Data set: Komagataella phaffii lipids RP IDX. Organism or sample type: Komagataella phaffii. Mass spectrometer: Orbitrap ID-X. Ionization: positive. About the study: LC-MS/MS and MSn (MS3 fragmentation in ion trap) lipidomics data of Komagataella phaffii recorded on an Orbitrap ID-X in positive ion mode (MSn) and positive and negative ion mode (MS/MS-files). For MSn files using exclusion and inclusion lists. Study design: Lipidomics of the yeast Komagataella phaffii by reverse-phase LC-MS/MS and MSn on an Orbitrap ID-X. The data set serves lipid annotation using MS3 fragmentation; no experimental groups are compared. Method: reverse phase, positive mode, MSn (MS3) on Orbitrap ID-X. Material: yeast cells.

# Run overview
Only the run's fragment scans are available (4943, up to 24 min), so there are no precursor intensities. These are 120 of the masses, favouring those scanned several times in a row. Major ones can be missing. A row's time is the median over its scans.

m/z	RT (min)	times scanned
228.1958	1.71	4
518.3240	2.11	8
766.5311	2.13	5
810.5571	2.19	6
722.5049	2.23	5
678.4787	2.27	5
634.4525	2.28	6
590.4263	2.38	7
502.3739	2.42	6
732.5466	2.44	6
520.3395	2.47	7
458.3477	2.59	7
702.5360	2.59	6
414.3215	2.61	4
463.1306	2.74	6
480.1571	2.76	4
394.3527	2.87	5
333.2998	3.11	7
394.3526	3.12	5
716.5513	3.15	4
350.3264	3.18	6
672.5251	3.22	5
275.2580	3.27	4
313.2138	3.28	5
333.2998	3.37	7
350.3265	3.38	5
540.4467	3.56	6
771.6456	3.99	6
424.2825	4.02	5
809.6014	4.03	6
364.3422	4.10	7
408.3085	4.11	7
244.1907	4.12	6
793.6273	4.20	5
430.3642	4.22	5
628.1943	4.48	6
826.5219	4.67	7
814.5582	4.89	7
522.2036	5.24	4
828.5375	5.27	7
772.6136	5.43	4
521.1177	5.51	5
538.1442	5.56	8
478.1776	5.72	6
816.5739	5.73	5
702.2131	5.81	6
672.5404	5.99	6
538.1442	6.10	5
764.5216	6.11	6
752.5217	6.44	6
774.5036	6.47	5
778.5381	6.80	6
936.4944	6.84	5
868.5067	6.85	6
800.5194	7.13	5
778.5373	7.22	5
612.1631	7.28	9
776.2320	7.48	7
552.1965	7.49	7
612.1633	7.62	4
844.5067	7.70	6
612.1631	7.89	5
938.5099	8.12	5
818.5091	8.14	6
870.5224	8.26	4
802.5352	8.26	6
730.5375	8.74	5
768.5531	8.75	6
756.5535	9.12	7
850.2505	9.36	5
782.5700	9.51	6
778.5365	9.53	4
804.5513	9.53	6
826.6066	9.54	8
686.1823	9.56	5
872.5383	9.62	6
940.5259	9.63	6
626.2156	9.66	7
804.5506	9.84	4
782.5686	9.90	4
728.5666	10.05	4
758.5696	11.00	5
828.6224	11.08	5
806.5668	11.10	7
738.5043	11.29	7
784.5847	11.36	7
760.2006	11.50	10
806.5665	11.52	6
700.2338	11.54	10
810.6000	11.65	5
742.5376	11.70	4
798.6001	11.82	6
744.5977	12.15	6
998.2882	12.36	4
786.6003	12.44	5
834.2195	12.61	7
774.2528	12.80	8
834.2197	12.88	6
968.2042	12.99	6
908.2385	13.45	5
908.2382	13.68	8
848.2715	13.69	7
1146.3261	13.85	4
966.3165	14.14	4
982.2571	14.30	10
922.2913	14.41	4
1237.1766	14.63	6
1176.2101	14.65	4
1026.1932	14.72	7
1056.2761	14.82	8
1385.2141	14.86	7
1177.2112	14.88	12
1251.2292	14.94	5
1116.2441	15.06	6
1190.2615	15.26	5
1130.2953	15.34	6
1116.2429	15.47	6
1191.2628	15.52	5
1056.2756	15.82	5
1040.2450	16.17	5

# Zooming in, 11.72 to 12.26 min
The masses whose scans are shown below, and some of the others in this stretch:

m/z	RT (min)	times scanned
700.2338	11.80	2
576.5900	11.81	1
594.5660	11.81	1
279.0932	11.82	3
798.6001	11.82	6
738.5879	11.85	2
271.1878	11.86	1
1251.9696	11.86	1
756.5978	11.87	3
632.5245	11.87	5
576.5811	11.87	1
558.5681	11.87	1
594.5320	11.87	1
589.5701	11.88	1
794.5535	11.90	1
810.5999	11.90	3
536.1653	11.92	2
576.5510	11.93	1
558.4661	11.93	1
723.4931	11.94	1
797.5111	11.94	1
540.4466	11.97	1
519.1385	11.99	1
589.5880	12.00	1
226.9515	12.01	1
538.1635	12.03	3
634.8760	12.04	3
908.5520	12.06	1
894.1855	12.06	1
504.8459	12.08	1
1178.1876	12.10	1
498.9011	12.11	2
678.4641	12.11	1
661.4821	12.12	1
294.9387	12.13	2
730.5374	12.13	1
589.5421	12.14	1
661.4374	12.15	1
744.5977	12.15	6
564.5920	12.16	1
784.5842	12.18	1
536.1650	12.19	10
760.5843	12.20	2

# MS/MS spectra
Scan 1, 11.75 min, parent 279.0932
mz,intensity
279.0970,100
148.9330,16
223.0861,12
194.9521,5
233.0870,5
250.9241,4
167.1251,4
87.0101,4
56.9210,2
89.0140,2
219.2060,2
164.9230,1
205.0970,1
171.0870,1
Precursor loses CH2O2 to 233.0870. By mass alone: 171.0870 C6H11N4O2+. No formula scored well. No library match.

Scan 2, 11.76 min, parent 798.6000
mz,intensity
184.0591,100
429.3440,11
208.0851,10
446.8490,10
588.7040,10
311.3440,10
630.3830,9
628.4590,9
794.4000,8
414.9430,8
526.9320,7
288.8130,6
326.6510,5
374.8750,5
Best ion formula, uncertain: C45H85NO8P+.
Assigned peaks:
184.0591: C8H10NO4+

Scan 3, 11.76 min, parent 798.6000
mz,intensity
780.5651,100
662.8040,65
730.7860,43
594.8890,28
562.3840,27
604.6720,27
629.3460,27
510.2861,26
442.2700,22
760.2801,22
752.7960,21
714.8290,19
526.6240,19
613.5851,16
Best ion formula, uncertain: C45H85NO8P+. Some main peaks are unassigned, so the spectrum may be mixed.

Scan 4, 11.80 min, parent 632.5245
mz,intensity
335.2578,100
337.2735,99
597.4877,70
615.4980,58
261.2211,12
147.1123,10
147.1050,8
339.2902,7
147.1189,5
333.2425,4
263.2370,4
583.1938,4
diacylglycerol; DG 18:2_18:3; C39H66O5; [M+NH4]+.
Assigned peaks:
261.2211: C18H29O+
263.2370: C18H31O+
333.2425: C21H33O3+
335.2578: C21H35O3+
337.2735: C21H37O3+
597.4877: C39H65O4+ (loss of H2O + NH3)
615.4980: C39H67O5+ (loss of NH3)

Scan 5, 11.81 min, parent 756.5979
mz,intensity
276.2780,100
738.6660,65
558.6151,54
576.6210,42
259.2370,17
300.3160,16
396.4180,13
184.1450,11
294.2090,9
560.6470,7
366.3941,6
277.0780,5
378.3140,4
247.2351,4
Composition C43H82NO9+; not identified further. This scan alone may not settle the call. Some main peaks are unassigned, so the spectrum may be mixed.

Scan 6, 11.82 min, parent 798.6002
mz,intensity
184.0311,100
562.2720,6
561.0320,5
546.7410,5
Best ion formula, uncertain: C45H85NO8P+.

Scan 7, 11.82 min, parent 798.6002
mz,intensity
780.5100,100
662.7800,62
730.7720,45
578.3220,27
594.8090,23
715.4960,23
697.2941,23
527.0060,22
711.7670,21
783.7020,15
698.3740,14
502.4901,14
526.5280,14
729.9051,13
Best ion formula, uncertain: C45H85NO8P+. This scan alone may not settle the call. Some main peaks are unassigned, so the spectrum may be mixed.

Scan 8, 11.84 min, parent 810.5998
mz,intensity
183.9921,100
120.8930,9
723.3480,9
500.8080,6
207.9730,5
Best ion formula, uncertain: C46H85NO8P+. Class: Glycerophospholipids.
Assigned peaks:
183.9921: C7H5O4P+•

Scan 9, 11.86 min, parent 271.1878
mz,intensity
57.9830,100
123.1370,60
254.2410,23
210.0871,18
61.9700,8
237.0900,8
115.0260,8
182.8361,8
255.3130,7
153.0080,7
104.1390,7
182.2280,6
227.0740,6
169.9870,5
Composition C13H28NaO4+; not identified further. This ion alone may not settle the call. Some main peaks are unassigned, so the spectrum may be mixed.

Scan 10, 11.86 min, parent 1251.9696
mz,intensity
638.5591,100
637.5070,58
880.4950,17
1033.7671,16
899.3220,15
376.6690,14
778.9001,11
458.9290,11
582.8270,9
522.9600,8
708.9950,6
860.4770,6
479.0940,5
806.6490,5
Best ion formula, uncertain: C78H132NaO10+. This ion alone may not settle the call. Some main peaks are unassigned, so the spectrum may be mixed.

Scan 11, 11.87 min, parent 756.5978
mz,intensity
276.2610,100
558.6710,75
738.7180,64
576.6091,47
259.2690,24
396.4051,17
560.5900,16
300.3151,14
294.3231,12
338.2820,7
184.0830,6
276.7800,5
Composition C43H82NO9+; not identified further. This scan alone may not settle the call. Some main peaks are unassigned, so the spectrum may be mixed.

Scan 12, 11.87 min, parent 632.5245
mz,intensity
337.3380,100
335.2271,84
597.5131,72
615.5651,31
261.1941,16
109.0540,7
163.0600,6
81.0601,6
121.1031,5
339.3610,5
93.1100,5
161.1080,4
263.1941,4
Best ion formula, uncertain: C39H70NO5+.

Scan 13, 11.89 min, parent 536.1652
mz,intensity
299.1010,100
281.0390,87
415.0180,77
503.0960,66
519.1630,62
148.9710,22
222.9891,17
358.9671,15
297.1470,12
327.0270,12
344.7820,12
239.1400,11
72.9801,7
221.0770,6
Likely siloxane background ion. This scan alone may not settle the call.

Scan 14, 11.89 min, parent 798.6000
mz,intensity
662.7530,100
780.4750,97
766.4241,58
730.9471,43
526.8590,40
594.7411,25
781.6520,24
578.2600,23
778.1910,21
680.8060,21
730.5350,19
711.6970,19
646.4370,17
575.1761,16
Best ion formula, uncertain: C45H85NO8P+. This scan alone may not settle the call. Some main peaks are unassigned, so the spectrum may be mixed.

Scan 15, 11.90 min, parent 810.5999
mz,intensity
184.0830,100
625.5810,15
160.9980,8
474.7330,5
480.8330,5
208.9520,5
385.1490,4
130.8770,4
Best ion formula, uncertain: C46H85NO8P+.

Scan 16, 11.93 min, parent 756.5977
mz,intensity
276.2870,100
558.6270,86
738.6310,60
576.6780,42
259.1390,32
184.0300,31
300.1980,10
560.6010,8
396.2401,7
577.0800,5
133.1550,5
Composition C43H82NO9+; not identified further. This scan alone may not settle the call. Some main peaks are unassigned, so the spectrum may be mixed.

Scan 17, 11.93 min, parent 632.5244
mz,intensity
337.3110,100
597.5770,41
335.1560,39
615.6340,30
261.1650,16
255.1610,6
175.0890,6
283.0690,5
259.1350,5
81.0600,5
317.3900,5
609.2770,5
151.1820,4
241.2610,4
Best ion formula, uncertain: C39H70NO5+. This scan alone may not settle the call.

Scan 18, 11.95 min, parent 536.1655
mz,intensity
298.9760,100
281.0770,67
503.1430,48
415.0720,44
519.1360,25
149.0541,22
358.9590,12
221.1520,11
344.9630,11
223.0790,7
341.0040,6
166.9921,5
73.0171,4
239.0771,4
Likely siloxane background ion. This scan alone may not settle the call.

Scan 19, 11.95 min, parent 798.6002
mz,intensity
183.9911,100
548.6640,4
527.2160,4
Best ion formula, uncertain: C45H85NO8P+.
Assigned peaks:
183.9911: C7H5O4P+•

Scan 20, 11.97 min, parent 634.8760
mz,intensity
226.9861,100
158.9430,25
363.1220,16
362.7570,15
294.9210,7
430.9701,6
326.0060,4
Likely salt cluster ion.

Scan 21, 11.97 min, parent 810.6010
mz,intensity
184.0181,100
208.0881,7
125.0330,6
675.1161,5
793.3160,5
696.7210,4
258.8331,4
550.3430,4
Best ion formula, uncertain: C46H85NO8P+. Some main peaks are unassigned, so the spectrum may be mixed.

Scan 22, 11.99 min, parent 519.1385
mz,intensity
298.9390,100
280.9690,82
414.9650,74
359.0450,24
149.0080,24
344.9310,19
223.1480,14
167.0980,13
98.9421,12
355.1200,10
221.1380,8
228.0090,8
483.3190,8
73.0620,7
Likely siloxane background ion. This scan alone may not settle the call.

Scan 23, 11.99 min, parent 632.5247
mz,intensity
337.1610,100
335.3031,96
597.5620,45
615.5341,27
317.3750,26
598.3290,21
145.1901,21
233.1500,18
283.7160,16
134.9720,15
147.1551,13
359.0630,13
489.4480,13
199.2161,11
Best ion formula, uncertain: C39H70NO5+. This scan alone may not settle the call. Some main peaks are unassigned, so the spectrum may be mixed.

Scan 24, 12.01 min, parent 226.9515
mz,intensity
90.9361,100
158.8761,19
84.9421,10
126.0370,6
Likely salt cluster ion.

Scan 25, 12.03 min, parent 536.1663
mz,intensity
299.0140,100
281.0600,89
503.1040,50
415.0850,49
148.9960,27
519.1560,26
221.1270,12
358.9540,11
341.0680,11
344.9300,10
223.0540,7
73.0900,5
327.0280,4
Likely siloxane background ion. This scan alone may not settle the call.

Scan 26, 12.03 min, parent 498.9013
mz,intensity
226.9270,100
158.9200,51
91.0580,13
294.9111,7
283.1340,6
Likely salt cluster ion.

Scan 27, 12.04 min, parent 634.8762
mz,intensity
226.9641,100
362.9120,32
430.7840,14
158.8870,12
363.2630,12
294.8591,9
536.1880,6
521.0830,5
Likely salt cluster ion.

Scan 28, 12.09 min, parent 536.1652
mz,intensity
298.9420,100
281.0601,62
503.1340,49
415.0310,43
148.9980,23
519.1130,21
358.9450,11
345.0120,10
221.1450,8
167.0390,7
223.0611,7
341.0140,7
Likely siloxane background ion. This scan alone may not settle the call.

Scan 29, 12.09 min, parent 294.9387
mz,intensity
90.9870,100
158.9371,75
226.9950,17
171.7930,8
Likely salt cluster ion.

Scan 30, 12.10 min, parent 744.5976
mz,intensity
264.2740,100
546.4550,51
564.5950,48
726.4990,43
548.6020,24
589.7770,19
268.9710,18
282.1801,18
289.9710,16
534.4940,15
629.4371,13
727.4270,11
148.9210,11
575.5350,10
Best ion formula, uncertain: C42H82NO9+. This scan alone may not settle the call. Some main peaks are unassigned, so the spectrum may be mixed.

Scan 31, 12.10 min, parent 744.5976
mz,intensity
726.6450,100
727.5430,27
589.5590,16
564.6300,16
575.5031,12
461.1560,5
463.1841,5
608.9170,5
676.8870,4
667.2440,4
Best ion formula, uncertain: C42H82NO9+. This scan alone may not settle the call. Some main peaks are unassigned, so the spectrum may be mixed.

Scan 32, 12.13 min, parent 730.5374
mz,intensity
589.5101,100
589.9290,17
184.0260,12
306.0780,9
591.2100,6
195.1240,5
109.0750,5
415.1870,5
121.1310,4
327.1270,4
Composition C40H77NO8P+; not identified further.

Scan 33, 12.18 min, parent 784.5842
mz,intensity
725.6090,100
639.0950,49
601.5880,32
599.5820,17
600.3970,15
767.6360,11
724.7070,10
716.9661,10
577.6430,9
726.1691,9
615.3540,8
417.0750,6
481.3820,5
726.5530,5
Best ion formula, uncertain: C44H83NO8P+. Some main peaks are unassigned, so the spectrum may be mixed.

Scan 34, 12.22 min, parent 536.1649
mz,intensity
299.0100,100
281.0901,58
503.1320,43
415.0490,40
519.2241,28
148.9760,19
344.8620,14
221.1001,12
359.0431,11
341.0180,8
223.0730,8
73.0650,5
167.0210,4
Likely siloxane background ion. This scan alone may not settle the call.

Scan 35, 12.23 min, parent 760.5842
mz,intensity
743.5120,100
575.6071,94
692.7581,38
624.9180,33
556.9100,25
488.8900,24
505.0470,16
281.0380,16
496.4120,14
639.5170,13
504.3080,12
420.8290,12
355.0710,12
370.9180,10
Best ion formula, uncertain: C42H83NO8P+. Some main peaks are unassigned, so the spectrum may be mixed.

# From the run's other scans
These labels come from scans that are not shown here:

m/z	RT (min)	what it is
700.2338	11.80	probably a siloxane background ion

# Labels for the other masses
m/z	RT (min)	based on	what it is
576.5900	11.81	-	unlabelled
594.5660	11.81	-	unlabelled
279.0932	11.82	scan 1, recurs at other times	unlabelled (perhaps background, or a peak's tail)
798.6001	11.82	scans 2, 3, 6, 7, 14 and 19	tentatively C45H85NO8P+
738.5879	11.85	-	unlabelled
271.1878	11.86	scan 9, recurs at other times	probably C13H28NaO4+ (the spectrum may be mixed) (perhaps background, or a peak's tail)
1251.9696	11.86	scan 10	tentatively C78H132NaO10+ (the spectrum may be mixed)
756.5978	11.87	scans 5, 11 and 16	probably C43H82NO9+ (the spectrum may be mixed)
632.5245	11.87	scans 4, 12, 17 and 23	DG 18:2_18:3, C39H66O5 [M+NH4]+
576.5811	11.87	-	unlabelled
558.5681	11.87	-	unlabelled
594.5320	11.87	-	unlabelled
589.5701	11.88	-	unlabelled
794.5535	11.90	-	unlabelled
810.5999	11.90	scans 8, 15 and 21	tentatively C46H85NO8P+
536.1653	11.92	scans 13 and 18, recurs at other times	probably a siloxane background ion (perhaps background, or a peak's tail)
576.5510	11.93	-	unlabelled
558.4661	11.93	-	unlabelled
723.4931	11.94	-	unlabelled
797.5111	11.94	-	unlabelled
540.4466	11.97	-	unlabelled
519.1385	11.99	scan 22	probably a siloxane background ion
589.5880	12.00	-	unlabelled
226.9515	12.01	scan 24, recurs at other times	probably a salt cluster ion (perhaps background, or a peak's tail)
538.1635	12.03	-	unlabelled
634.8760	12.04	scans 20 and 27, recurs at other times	probably a salt cluster ion (perhaps background, or a peak's tail)
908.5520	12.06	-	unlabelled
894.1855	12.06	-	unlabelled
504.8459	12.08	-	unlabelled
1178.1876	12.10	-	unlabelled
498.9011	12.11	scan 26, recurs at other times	probably a salt cluster ion (perhaps background, or a peak's tail)
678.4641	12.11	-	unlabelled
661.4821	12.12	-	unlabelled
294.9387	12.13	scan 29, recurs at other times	probably a salt cluster ion (perhaps background, or a peak's tail)
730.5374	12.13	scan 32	C40H77NO8P+
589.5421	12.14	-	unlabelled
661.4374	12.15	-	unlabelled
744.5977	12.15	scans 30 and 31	tentatively C42H82NO9+ (the spectrum may be mixed)
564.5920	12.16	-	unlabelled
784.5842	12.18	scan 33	tentatively C44H83NO8P+ (the spectrum may be mixed)
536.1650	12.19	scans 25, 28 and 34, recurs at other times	probably a siloxane background ion (perhaps background, or a peak's tail)
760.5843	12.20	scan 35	tentatively C42H83NO8P+ (the spectrum may be mixed)